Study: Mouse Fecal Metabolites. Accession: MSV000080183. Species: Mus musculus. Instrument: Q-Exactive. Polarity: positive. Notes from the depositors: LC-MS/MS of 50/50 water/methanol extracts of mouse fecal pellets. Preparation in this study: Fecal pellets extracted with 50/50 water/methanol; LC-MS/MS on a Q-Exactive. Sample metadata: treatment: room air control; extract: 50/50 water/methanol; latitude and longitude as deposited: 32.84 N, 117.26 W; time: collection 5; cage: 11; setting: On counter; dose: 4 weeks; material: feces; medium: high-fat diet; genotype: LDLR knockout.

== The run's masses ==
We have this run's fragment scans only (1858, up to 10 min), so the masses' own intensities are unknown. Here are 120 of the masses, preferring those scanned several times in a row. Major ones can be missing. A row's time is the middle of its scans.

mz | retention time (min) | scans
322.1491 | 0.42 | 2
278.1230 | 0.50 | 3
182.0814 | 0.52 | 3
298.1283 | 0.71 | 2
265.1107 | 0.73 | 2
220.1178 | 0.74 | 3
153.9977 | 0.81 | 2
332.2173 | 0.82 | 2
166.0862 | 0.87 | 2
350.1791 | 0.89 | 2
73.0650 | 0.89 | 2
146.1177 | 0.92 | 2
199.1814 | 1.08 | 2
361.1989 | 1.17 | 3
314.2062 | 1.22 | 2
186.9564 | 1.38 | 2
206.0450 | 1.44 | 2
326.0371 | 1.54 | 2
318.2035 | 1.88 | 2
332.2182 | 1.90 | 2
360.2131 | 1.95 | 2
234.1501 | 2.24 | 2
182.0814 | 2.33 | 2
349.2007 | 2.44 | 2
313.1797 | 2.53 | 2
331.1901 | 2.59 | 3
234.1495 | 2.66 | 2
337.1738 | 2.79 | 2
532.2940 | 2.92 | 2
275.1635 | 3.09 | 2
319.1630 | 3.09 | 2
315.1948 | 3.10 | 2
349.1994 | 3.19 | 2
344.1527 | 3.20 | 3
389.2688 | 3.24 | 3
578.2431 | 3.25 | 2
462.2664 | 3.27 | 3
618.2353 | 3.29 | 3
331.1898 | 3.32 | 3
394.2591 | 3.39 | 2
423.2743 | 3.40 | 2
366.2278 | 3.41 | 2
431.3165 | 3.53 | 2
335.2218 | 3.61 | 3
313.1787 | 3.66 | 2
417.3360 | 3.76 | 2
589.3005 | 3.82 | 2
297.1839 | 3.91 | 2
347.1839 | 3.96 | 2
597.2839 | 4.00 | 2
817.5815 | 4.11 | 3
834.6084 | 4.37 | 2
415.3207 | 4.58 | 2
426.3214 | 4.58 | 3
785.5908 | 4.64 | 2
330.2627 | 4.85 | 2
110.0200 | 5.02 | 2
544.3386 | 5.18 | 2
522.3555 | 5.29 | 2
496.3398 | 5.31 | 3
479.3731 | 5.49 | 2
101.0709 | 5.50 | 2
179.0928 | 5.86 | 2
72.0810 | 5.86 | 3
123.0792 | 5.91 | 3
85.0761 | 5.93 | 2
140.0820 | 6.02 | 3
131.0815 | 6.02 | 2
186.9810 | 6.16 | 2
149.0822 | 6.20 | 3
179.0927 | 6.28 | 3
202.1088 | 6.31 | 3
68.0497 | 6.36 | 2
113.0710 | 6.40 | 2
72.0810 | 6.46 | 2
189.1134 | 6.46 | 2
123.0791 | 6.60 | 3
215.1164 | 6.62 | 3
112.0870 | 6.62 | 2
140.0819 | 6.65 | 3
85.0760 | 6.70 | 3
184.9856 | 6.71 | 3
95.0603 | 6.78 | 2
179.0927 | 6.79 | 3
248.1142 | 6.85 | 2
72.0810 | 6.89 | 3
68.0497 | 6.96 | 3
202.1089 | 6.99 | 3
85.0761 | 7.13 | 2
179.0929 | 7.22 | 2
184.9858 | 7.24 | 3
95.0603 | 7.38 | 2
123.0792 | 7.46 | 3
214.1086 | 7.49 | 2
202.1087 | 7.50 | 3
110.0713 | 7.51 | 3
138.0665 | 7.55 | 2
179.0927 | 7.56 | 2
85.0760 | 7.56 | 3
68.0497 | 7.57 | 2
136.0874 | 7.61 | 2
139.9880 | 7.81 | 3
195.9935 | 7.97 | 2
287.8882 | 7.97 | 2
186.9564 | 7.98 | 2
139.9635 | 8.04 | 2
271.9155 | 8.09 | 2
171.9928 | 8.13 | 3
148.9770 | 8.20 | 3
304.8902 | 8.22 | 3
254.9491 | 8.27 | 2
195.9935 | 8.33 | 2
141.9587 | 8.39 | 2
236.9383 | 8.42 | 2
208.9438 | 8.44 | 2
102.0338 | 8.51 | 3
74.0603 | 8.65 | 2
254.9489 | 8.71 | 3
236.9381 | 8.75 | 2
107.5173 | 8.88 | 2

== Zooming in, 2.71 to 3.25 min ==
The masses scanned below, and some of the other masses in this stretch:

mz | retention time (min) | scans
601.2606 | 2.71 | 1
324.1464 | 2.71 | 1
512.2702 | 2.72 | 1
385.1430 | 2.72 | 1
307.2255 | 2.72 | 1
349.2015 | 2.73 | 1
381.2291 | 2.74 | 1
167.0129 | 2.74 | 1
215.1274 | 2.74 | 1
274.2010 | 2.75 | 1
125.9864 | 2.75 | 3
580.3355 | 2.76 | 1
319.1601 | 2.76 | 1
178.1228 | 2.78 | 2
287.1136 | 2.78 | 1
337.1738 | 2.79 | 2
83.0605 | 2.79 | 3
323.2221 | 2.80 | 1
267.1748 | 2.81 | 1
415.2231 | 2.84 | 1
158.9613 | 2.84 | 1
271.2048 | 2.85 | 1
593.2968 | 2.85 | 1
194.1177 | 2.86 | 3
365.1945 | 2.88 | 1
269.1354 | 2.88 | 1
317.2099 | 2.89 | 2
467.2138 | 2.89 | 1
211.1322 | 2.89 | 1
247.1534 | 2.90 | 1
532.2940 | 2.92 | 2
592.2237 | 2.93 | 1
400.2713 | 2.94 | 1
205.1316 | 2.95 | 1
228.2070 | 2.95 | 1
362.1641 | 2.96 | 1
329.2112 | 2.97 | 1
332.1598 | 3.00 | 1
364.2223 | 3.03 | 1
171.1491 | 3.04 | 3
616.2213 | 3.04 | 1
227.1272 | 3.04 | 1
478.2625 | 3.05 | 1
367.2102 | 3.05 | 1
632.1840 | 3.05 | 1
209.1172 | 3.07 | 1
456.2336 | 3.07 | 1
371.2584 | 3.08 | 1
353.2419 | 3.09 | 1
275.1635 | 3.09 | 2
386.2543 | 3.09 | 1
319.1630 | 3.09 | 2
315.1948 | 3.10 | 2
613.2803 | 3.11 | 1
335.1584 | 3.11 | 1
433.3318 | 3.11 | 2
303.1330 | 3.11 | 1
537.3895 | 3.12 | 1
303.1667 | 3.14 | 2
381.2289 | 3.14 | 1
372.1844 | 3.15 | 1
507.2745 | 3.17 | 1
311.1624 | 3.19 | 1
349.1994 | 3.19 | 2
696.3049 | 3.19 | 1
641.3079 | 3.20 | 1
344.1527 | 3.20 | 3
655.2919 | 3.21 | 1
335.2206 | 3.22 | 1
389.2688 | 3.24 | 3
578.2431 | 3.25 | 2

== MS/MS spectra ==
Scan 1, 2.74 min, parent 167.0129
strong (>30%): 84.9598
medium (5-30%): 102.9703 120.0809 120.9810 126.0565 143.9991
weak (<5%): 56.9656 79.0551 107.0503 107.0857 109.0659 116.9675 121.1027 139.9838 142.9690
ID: Likely inorganic or metal-containing ion.

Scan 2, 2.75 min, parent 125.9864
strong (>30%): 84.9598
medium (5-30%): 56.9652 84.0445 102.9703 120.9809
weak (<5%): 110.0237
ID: Likely calcium adduct ion: CaC3H4NO2+.

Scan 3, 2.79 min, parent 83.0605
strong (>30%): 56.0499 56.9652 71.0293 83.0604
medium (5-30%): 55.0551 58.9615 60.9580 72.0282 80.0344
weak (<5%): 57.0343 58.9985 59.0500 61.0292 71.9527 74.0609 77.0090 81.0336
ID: The ion is C4H7N2+. This scan alone may not settle the call. Some main peaks are unassigned, so the spectrum may be mixed.

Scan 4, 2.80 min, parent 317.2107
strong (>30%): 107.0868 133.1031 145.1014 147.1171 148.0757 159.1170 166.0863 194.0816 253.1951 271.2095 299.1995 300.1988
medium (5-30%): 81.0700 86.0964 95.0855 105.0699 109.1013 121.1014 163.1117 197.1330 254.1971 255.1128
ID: Losses from the precursor: H2O to 299.1995, CH2O2 + H2O to 253.1951. Low-mass fragments fit 159.1170 C12H15+, 147.1171 C11H15+, 145.1014 C11H13+, 121.1014 C9H13+, 109.1013 C8H13+, 107.0868 C8H11+, 105.0699 C8H9+, 95.0855 C7H11+, 86.0964 C5H12N+, 81.0700 C6H9+. Possible markers: 86.0964 (leucine or isoleucine immonium).

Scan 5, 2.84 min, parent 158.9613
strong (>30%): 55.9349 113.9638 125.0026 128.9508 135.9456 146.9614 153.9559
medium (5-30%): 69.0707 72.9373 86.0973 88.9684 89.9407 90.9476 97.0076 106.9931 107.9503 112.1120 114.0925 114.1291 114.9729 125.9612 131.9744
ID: Likely salt cluster ion.

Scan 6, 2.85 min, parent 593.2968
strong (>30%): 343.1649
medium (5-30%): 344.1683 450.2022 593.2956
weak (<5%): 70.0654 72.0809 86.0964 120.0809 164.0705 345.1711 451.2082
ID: Ranked ion formulas (unconfirmed): C32H41N4O7+ 0.15.

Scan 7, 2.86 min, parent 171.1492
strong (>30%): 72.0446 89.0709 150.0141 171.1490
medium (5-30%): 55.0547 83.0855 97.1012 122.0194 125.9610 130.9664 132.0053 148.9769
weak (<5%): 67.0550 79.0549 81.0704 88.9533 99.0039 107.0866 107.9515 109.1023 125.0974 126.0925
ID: Tentatively 3-Cyclohexyl-1,1-dimethylurea, CN(C)C(=O)NC1CCCCC1 (C9H18N2O, [M+H]+).
Assigned peaks:
- 55.0547 C4H7+
- 67.0550 C5H7+
- 72.0446 C3H6NO+ (C6H13N lost)
- 83.0855 C6H11+ (C3H8N2O lost)
- 89.0709 C3H9N2O+ (C6H10 lost)
- 97.1012 C7H13+ (C2H6N2O lost)
- 107.0866 C8H11+
- 109.1023 C8H13+ (CH6N2O lost)
- 125.0974 C8H13O+ (CH6N2 lost)
- 126.0925 C7H12NO+ (C2H7N lost)
- 171.1490 C9H19N2O+ precursor
Possible structures for C9H18N2O [M+H]+ (probability):
- 3-Cyclohexyl-1,1-dimethylurea, CN(C)C(=O)NC1CCCCC1: 0.62
- something else: 0.38

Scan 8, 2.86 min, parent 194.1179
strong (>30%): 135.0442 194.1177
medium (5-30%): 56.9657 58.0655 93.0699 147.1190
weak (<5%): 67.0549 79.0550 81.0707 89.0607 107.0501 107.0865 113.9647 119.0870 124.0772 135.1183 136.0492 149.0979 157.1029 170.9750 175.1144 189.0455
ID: The ion is C11H16NO2+.
Assigned peaks:
- 58.0655 C3H8N+
- 67.0549 C5H7+
- 79.0550 C6H7+
- 81.0707 C6H9+
- 93.0699 C7H9+
- 107.0501 C7H7O+ (C4H9NO lost)
- 107.0865 C8H11+ (C3H5NO2 lost)
- 135.0442 C8H7O2+ (C3H9N lost)
- 194.1177 C11H16NO2+ precursor

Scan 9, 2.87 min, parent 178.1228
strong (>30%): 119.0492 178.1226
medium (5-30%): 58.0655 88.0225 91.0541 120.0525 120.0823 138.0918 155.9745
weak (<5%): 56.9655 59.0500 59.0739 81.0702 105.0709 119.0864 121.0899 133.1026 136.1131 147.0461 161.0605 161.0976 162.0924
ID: The ion is C11H16NO+.
Assigned peaks:
- 58.0655 C3H8N+
- 59.0500 C3H7O+
- 91.0541 C7H7+ (C4H9NO lost)
- 119.0492 C8H7O+ (C3H9N lost)
- 138.0918 C8H12NO+ (C3H4 lost)
- 178.1226 C11H16NO+ precursor
Possible structures for C11H16NO [M]+ (probability):
- (3-formylphenyl)methyl-trimethylazanium, C[N+](C)(C)Cc1cccc(C=O)c1: 0.27
- (2-formylphenyl)methyl-trimethylazanium, C[N+](C)(C)Cc1ccccc1C=O: 0.27
- trimethyl(phenacyl)azanium, C[N+](C)(C)CC(=O)c1ccccc1: 0.16
- (4-formylphenyl)methyl-trimethylazanium, C[N+](C)(C)Cc1ccc(C=O)cc1: 0.04
- something else: 0.26

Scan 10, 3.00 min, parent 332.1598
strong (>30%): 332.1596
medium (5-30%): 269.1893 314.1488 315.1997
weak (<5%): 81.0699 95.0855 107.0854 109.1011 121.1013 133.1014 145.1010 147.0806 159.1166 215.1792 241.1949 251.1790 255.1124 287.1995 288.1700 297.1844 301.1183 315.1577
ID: C17H22N3O4+; most likely C17H21N3O4 as [M+H]+. No structure assigned. This scan alone may not settle the call.
Assigned peaks:
- 81.0699 C6H9+
- 95.0855 C7H11+
- 107.0854 C8H11+
- 109.1011 C8H13+
- 121.1013 C9H13+
- 133.1014 C10H13+
- 145.1010 C11H13+
- 147.0806 C10H11O+
- 159.1166 C12H15+
- 255.1124 C15H15N2O2+ (C2H7NO2 lost)
- 288.1700 C16H22N3O2+ (CO2 lost)
- 301.1183 C16H17N2O4+ (CH5N lost)
- 314.1488 C17H20N3O3+ (H2O lost)
- 332.1596 C17H22N3O4+ precursor
Possible structures for C17H18N2O4 [M+NH4]+ (probability):
- DMCM, CCc1c(C(=O)OC)ncc2[nH]c3cc(OC)c(OC)cc3c12: 0.15
- something else: 0.85

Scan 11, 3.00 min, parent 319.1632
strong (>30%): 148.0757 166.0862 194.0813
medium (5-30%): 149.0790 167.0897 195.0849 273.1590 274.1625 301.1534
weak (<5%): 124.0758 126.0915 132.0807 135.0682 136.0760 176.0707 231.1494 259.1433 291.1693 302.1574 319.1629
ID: Ranked ion formulas (unconfirmed): C17H23N2O4+ 0.61. Top candidate: [M+H]+ of C17H22N2O4. If C17H23N2O4+: fragments: 301.1534 C17H21N2O3+, 291.1693 C16H23N2O3+, 273.1590 C16H21N2O2+, 231.1494 C14H19N2O+, 194.0813 C10H12NO3+, 166.0862 C9H12NO2+, 148.0757 C9H10NO+, 124.0758 C7H10NO+. Losses from the precursor: H2O to 301.1534, CH2O2 to 273.1590.

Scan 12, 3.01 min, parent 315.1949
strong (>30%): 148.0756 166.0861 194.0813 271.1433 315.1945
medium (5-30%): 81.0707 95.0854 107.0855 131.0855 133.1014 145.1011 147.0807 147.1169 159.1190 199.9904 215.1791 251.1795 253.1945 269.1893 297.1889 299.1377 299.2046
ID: The ion is C20H27O3+. Some main peaks are unassigned, so the spectrum may be mixed.

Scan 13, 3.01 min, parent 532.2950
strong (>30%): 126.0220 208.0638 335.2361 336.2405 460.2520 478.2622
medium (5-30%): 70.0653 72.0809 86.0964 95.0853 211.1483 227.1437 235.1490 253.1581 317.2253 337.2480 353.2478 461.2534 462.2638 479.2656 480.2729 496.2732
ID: The ion is C26H46NO8S+. Likely class: Steroids and steroid derivatives.
Assigned peaks:
- 70.0653 C4H8N+
- 72.0809 C4H10N+
- 86.0964 C5H12N+
- 95.0853 C7H11+
- 126.0220 C2H8NO3S+
- 208.0638 C7H14NO4S+
- 211.1483 C16H19+
- 227.1437 C16H19O+
- 235.1490 C18H19+
- 253.1581 C18H21O+
- 317.2253 C24H29+
- 335.2361 C24H31O+
- 353.2478 C24H33O2+
- 460.2520 C26H38NO4S+
- 461.2534 C23H41O7S+ (C3H5NO lost)
- 478.2622 C26H40NO5S+ (3 H2O lost)
- 479.2656 C23H43O8S+ (C3H3N lost)
- 496.2732 C26H42NO6S+ (2 H2O lost)

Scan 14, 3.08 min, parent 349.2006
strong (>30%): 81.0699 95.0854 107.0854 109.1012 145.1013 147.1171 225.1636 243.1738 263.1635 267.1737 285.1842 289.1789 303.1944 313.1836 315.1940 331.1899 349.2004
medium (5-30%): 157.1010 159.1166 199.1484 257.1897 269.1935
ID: The ion is C20H29O5+.
Assigned peaks:
- 81.0699 C6H9+
- 95.0854 C7H11+
- 107.0854 C8H11+
- 109.1012 C8H13+
- 145.1013 C11H13+
- 147.1171 C11H15+
- 157.1010 C12H13+
- 159.1166 C12H15+
- 199.1484 C15H19+
- 225.1636 C17H21+
- 243.1738 C17H23O+
- 257.1897 C18H25O+ (C2H4O4 lost)
- 263.1635 C16H23O3+ (C4H6O2 lost)
- 267.1737 C19H23O+
- 285.1842 C19H25O2+ (CH2O2 + H2O lost)
- 289.1789 C18H25O3+ (C2H4O2 lost)
- 303.1944 C19H27O3+ (CH2O2 lost)
- 331.1899 C20H27O4+ (H2O lost)
- 349.2004 C20H29O5+ precursor

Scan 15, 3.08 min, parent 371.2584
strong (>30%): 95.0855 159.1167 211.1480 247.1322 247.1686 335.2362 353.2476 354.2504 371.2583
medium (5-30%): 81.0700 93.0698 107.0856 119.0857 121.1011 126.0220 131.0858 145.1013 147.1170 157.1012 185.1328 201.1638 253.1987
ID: The ion is C24H35O3+. Likely class: Steroids and steroid derivatives.
Assigned peaks:
- 81.0700 C6H9+
- 93.0698 C7H9+
- 95.0855 C7H11+
- 107.0856 C8H11+
- 119.0857 C9H11+
- 121.1011 C9H13+
- 131.0858 C10H11+
- 145.1013 C11H13+
- 147.1170 C11H15+
- 157.1012 C12H13+
- 159.1167 C12H15+
- 185.1328 C14H17+
- 201.1638 C15H21+
- 211.1480 C16H19+
- 247.1322 C15H19O3+
- 247.1686 C16H23O2+
- 335.2362 C24H31O+ (2 H2O lost)
- 353.2476 C24H33O2+ (H2O lost)
- 371.2583 C24H35O3+ precursor

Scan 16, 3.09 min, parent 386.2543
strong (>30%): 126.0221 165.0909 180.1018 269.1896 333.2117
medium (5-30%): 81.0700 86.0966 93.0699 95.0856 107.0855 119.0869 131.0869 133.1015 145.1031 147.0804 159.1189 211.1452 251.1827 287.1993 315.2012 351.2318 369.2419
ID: Tentative composition C20H36NO6+.
Assigned peaks:
- 81.0700 C6H9+
- 93.0699 C7H9+
- 95.0856 C7H11+
- 107.0855 C8H11+
- 119.0869 C9H11+
- 131.0869 C10H11+
- 133.1015 C10H13+
- 147.0804 C10H11O+
- 165.0909 C10H13O2+
- 180.1018 C10H14NO2+
- 269.1896 C19H25O+
- 287.1993 C19H27O2+

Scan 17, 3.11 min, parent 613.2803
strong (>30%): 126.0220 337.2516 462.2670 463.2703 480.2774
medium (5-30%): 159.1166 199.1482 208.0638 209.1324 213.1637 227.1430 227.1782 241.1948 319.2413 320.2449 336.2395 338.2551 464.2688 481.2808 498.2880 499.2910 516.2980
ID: Tentatively 3-Sulfocholyltaurine, CC(CCC(=O)NCCS(=O)(=O)O)C1CCC2C3C(O)CC4CC(OS(=O)(=O)O)CCC4(C)C3CC(O)C12C or a related isomer (C26H45NO10S2, [M+NH4]+).
Assigned peaks:
- 126.0220 C2H8NO3S+
- 159.1166 C12H15+
- 199.1482 C15H19+
- 208.0638 C7H14NO4S+
- 213.1637 C16H21+
- 227.1430 C16H19O+
- 227.1782 C17H23+
- 241.1948 C18H25+
- 498.2880 C23H48NO6S2+
- 516.2980 C26H46NO7S+ (H3NO3S lost)
Possible structures for C26H45NO10S2 [M+NH4]+ (probability):
- 3-Sulfocholyltaurine, CC(CCC(=O)NCCS(=O)(=O)O)C1CCC2C3C(O)CC4CC(OS(=O)(=O)O)CCC4(C)C3CC(O)C12C: 0.28
- CC(CCC(=O)NCCS(=O)(=O)O)C1CCC2C3C(OS(=O)(=O)O)CC4CC(O)CCC4(C)C3CC(O)C12C: 0.14
- CC(CCC(=O)NCCS(=O)(=O)O)C1CCC2C3C(O)CC4CC(O)CCC4(C)C3CC(OS(=O)(=O)O)C12C (in silico): 0.03
- something else: 0.55

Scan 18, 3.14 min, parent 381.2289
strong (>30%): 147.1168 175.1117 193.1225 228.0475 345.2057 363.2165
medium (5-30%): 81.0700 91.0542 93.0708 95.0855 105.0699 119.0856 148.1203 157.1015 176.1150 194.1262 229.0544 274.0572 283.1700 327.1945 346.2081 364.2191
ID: C21H33O6+; most likely C21H32O6 as [M+H]+. No structure assigned.
Assigned peaks:
- 81.0700 C6H9+
- 91.0542 C7H7+
- 93.0708 C7H9+
- 95.0855 C7H11+
- 105.0699 C8H9+
- 119.0856 C9H11+
- 147.1168 C11H15+
- 157.1015 C12H13+
- 175.1117 C12H15O+
- 193.1225 C12H17O2+
- 283.1700 C19H23O2+
- 327.1945 C21H27O3+ (3 H2O lost)
- 345.2057 C21H29O4+ (2 H2O lost)
- 363.2165 C21H31O5+ (H2O lost)

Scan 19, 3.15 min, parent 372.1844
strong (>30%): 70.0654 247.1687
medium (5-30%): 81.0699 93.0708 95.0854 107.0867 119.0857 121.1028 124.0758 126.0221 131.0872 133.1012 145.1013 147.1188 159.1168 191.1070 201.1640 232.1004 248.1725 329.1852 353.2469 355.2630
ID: Tentative composition C14H30NO10+. This spectrum alone may not be enough to confirm it.

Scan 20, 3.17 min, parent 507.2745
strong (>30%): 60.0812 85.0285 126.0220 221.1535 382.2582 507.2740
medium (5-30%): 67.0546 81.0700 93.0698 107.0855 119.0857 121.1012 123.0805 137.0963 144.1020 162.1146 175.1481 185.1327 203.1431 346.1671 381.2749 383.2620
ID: C23H43N2O8S+; most likely C23H42N2O8S as [M+H]+. No structure assigned.
Assigned peaks:
- 60.0812 C3H10N+
- 67.0546 C5H7+
- 81.0700 C6H9+
- 85.0285 C4H5O2+
- 93.0698 C7H9+
- 107.0855 C8H11+
- 119.0857 C9H11+
- 121.1012 C9H13+
- 123.0805 C8H11O+
- 126.0220 C2H8NO3S+
- 137.0963 C9H13O+
- 144.1020 C7H14NO2+
- 175.1481 C13H19+
- 185.1327 C14H17+
- 203.1431 C14H19O+
- 221.1535 C14H21O2+
- 346.1671 C16H28NO5S+
- 382.2582 C21H36NO5+
- 507.2740 C23H43N2O8S+ precursor
Possible structures for C23H42N2O8S [M+H]+ (probability):
- C[N+](C)(C)CC(CC(=O)[O-])OC(=O)CCCCCCCC=CCCCC(=O)NCCS(=O)(=O)O (in silico): 0.11
- something else: 0.89

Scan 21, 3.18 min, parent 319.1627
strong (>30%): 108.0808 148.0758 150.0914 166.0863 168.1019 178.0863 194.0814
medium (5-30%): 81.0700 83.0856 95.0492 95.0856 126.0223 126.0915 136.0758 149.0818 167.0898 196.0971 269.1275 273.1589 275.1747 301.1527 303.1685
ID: C17H23N2O4+; most likely C17H22N2O4 as [M+H]+. No structure assigned.
Assigned peaks:
- 81.0700 C6H9+
- 83.0856 C6H11+
- 95.0492 C6H7O+
- 95.0856 C7H11+
- 108.0808 C7H10N+
- 126.0915 C7H12NO+
- 136.0758 C8H10NO+
- 148.0758 C9H10NO+
- 150.0914 C9H12NO+
- 166.0863 C9H12NO2+
- 168.1019 C9H14NO2+
- 178.0863 C10H12NO2+
- 194.0814 C10H12NO3+
- 196.0971 C10H14NO3+
- 269.1275 C16H17N2O2+
- 273.1589 C16H21N2O2+ (CH2O2 lost)
- 275.1747 C16H23N2O2+ (CO2 lost)
- 301.1527 C17H21N2O3+ (H2O lost)

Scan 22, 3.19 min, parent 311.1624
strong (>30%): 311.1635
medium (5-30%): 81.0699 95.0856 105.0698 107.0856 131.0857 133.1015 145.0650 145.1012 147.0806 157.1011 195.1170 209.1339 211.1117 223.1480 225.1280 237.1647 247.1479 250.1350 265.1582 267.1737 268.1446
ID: Tentative composition C20H23O3+. This spectrum alone may not be enough to confirm it.
Assigned peaks:
- 81.0699 C6H9+
- 95.0856 C7H11+
- 105.0698 C8H9+
- 107.0856 C8H11+
- 131.0857 C10H11+
- 133.1015 C10H13+
- 145.0650 C10H9O+
- 145.1012 C11H13+
- 147.0806 C10H11O+
- 157.1011 C12H13+
- 195.1170 C15H15+
- 209.1339 C16H17+
- 211.1117 C15H15O+
- 223.1480 C17H19+ (C3H4O3 lost)
- 225.1280 C16H17O+ (C4H6O2 lost)
- 237.1647 C18H21+ (C2H2O3 lost)
- 247.1479 C19H19+ (CH2O2 + H2O lost)
- 265.1582 C19H21O+ (CH2O2 lost)
- 267.1737 C19H23O+ (CO2 lost)
- 311.1635 C20H23O3+ precursor

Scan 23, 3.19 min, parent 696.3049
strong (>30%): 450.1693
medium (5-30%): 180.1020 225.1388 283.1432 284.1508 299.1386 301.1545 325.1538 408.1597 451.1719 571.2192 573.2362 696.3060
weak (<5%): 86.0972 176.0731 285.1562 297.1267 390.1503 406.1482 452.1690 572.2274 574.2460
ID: C35H46N5O8S+; most likely C35H45N5O8S as [M+H]+. No structure assigned.
Assigned peaks:
- 180.1020 C10H14NO2+
- 696.3060 C35H46N5O8S+ precursor

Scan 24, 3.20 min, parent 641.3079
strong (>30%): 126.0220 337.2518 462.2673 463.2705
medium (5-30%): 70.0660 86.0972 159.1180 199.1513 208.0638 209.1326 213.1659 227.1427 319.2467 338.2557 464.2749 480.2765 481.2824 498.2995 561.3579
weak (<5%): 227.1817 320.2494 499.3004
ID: Low-mass fragments fit 159.1180 C12H15+, 86.0972 C5H12N+, 70.0660 C4H8N+.

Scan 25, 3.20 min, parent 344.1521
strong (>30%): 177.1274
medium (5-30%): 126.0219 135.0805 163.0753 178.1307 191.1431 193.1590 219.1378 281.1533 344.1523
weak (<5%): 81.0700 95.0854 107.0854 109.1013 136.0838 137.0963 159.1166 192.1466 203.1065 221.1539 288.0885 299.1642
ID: Tentative composition C16H26NO5S+.
Assigned peaks:
- 81.0700 C6H9+
- 107.0854 C8H11+
- 109.1013 C8H13+
- 126.0219 C2H8NO3S+
- 135.0805 C9H11O+
- 137.0963 C9H13O+
- 159.1166 C12H15+
- 163.0753 C10H11O2+
- 177.1274 C12H17O+
- 191.1431 C13H19O+
- 193.1590 C13H21O+
- 203.1065 C13H15O2+
- 219.1378 C14H19O2+
- 221.1539 C14H21O2+
- 344.1523 C16H26NO5S+ precursor

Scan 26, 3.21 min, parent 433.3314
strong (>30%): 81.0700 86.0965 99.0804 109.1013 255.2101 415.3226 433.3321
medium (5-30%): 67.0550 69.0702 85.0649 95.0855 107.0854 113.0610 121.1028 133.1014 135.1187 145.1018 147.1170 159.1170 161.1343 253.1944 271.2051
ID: Losses from the precursor: H2O to 415.3226. Low-mass fragments fit 159.1170 C12H15+, 147.1170 C11H15+, 145.1018 C11H13+, 133.1014 C10H13+, 113.0610 C6H9O2+, 109.1013 C8H13+, 107.0854 C8H11+, 95.0855 C7H11+, 86.0965 C5H12N+, 81.0700 C6H9+, 69.0702 C5H9+, 67.0550 C5H7+. Possible markers: 86.0965 (leucine or isoleucine immonium).

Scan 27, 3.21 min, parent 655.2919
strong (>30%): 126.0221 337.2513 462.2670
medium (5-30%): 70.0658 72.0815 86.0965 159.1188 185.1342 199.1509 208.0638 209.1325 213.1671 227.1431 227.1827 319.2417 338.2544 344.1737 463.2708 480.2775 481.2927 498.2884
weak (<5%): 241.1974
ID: C28H51N2O11S2+; most likely C28H47NO11S2 as [M+NH4]+. No structure assigned.
Assigned peaks:
- 70.0658 C4H8N+
- 72.0815 C4H10N+
- 86.0965 C5H12N+
- 126.0221 C2H8NO3S+
- 199.1509 C12H23S+
- 208.0638 C7H14NO4S+
- 213.1671 C13H25S+
- 227.1431 C16H19O+
- 227.1827 C14H27S+
- 241.1974 C15H29S+

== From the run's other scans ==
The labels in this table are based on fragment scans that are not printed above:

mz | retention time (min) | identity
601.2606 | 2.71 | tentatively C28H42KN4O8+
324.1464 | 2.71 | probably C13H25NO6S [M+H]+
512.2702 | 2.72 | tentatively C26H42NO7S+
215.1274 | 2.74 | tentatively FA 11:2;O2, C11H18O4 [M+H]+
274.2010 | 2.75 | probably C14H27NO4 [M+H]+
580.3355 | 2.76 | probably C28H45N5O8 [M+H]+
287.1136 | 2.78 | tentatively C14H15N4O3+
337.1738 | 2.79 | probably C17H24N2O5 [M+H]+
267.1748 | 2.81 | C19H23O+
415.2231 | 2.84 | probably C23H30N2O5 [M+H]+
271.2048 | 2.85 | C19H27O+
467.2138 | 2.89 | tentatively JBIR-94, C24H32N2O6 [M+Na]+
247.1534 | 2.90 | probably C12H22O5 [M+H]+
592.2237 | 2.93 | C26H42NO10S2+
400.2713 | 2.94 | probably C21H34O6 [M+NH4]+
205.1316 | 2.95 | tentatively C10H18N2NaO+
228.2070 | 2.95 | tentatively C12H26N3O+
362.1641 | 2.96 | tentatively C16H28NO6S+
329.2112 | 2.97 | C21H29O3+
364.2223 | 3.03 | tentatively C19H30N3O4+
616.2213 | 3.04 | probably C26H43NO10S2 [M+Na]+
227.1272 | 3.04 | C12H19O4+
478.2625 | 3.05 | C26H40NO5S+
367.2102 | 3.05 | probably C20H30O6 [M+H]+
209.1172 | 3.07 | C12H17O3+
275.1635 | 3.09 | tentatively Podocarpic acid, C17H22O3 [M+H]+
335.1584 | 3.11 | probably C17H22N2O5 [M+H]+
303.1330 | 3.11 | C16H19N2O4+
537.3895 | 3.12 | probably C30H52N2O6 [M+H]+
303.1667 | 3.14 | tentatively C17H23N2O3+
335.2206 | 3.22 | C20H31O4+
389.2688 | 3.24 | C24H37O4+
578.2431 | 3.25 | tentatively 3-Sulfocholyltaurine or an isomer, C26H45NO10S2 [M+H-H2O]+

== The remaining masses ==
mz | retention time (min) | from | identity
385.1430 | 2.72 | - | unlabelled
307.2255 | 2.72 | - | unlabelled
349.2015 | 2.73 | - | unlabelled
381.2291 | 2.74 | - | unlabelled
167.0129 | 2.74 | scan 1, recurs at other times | probably an inorganic or metal-containing ion (perhaps background, or a peak's tail)
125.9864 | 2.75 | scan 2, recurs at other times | probably a calcium adduct ion (perhaps background, or a peak's tail)
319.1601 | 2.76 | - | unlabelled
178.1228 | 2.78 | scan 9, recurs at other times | C11H16NO+ (perhaps background, or a peak's tail)
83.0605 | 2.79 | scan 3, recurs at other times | probably C4H7N2+ (the spectrum may be mixed) (perhaps background, or a peak's tail)
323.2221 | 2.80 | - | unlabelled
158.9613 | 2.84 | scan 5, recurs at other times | probably a salt cluster ion (perhaps background, or a peak's tail)
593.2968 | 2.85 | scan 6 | unlabelled
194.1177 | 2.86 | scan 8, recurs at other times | C11H16NO2+ (perhaps background, or a peak's tail)
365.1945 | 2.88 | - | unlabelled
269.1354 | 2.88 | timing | probably [M+Na]+ of the molecule that gives 247.1534 (C12H22O5)
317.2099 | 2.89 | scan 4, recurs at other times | unlabelled (perhaps background, or a peak's tail)
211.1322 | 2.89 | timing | probably [M+H-2H2O]+ of the molecule that gives 247.1534 (C12H22O5)
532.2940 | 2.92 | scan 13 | C26H46NO8S+
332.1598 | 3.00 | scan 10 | probably C17H21N3O4 [M+H]+
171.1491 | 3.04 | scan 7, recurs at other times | tentatively 3-Cyclohexyl-1,1-dimethylurea, C9H18N2O [M+H]+ (perhaps background, or a peak's tail)
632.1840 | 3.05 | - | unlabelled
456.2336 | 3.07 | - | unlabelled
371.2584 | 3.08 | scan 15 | C24H35O3+
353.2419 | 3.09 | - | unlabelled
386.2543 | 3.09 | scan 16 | tentatively C20H36NO6+
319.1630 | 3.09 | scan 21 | probably C17H22N2O4 [M+H]+
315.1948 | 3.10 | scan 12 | probably C20H27O3+ (the spectrum may be mixed)
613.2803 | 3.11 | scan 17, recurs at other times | tentatively 3-Sulfocholyltaurine or an isomer, C26H45NO10S2 [M+NH4]+ (perhaps background, or a peak's tail)
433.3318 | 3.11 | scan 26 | unlabelled
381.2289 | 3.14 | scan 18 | probably C21H32O6 [M+H]+
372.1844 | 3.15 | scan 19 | tentatively C14H30NO10+
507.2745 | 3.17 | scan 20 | probably C23H42N2O8S [M+H]+
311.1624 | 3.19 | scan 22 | tentatively C20H23O3+
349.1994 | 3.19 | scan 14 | C20H29O5+
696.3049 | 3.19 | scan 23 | probably C35H45N5O8S [M+H]+
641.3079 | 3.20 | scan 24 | unlabelled
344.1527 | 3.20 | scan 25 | tentatively C16H26NO5S+
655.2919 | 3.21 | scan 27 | probably C28H47NO11S2 [M+NH4]+

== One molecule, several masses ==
- At 2.90 min, 3 masses probably come from one molecule, C12H22O5: 247.1534 [M+H]+, 269.1354 [M+Na]+ and 211.1322 [M+H-2H2O]+.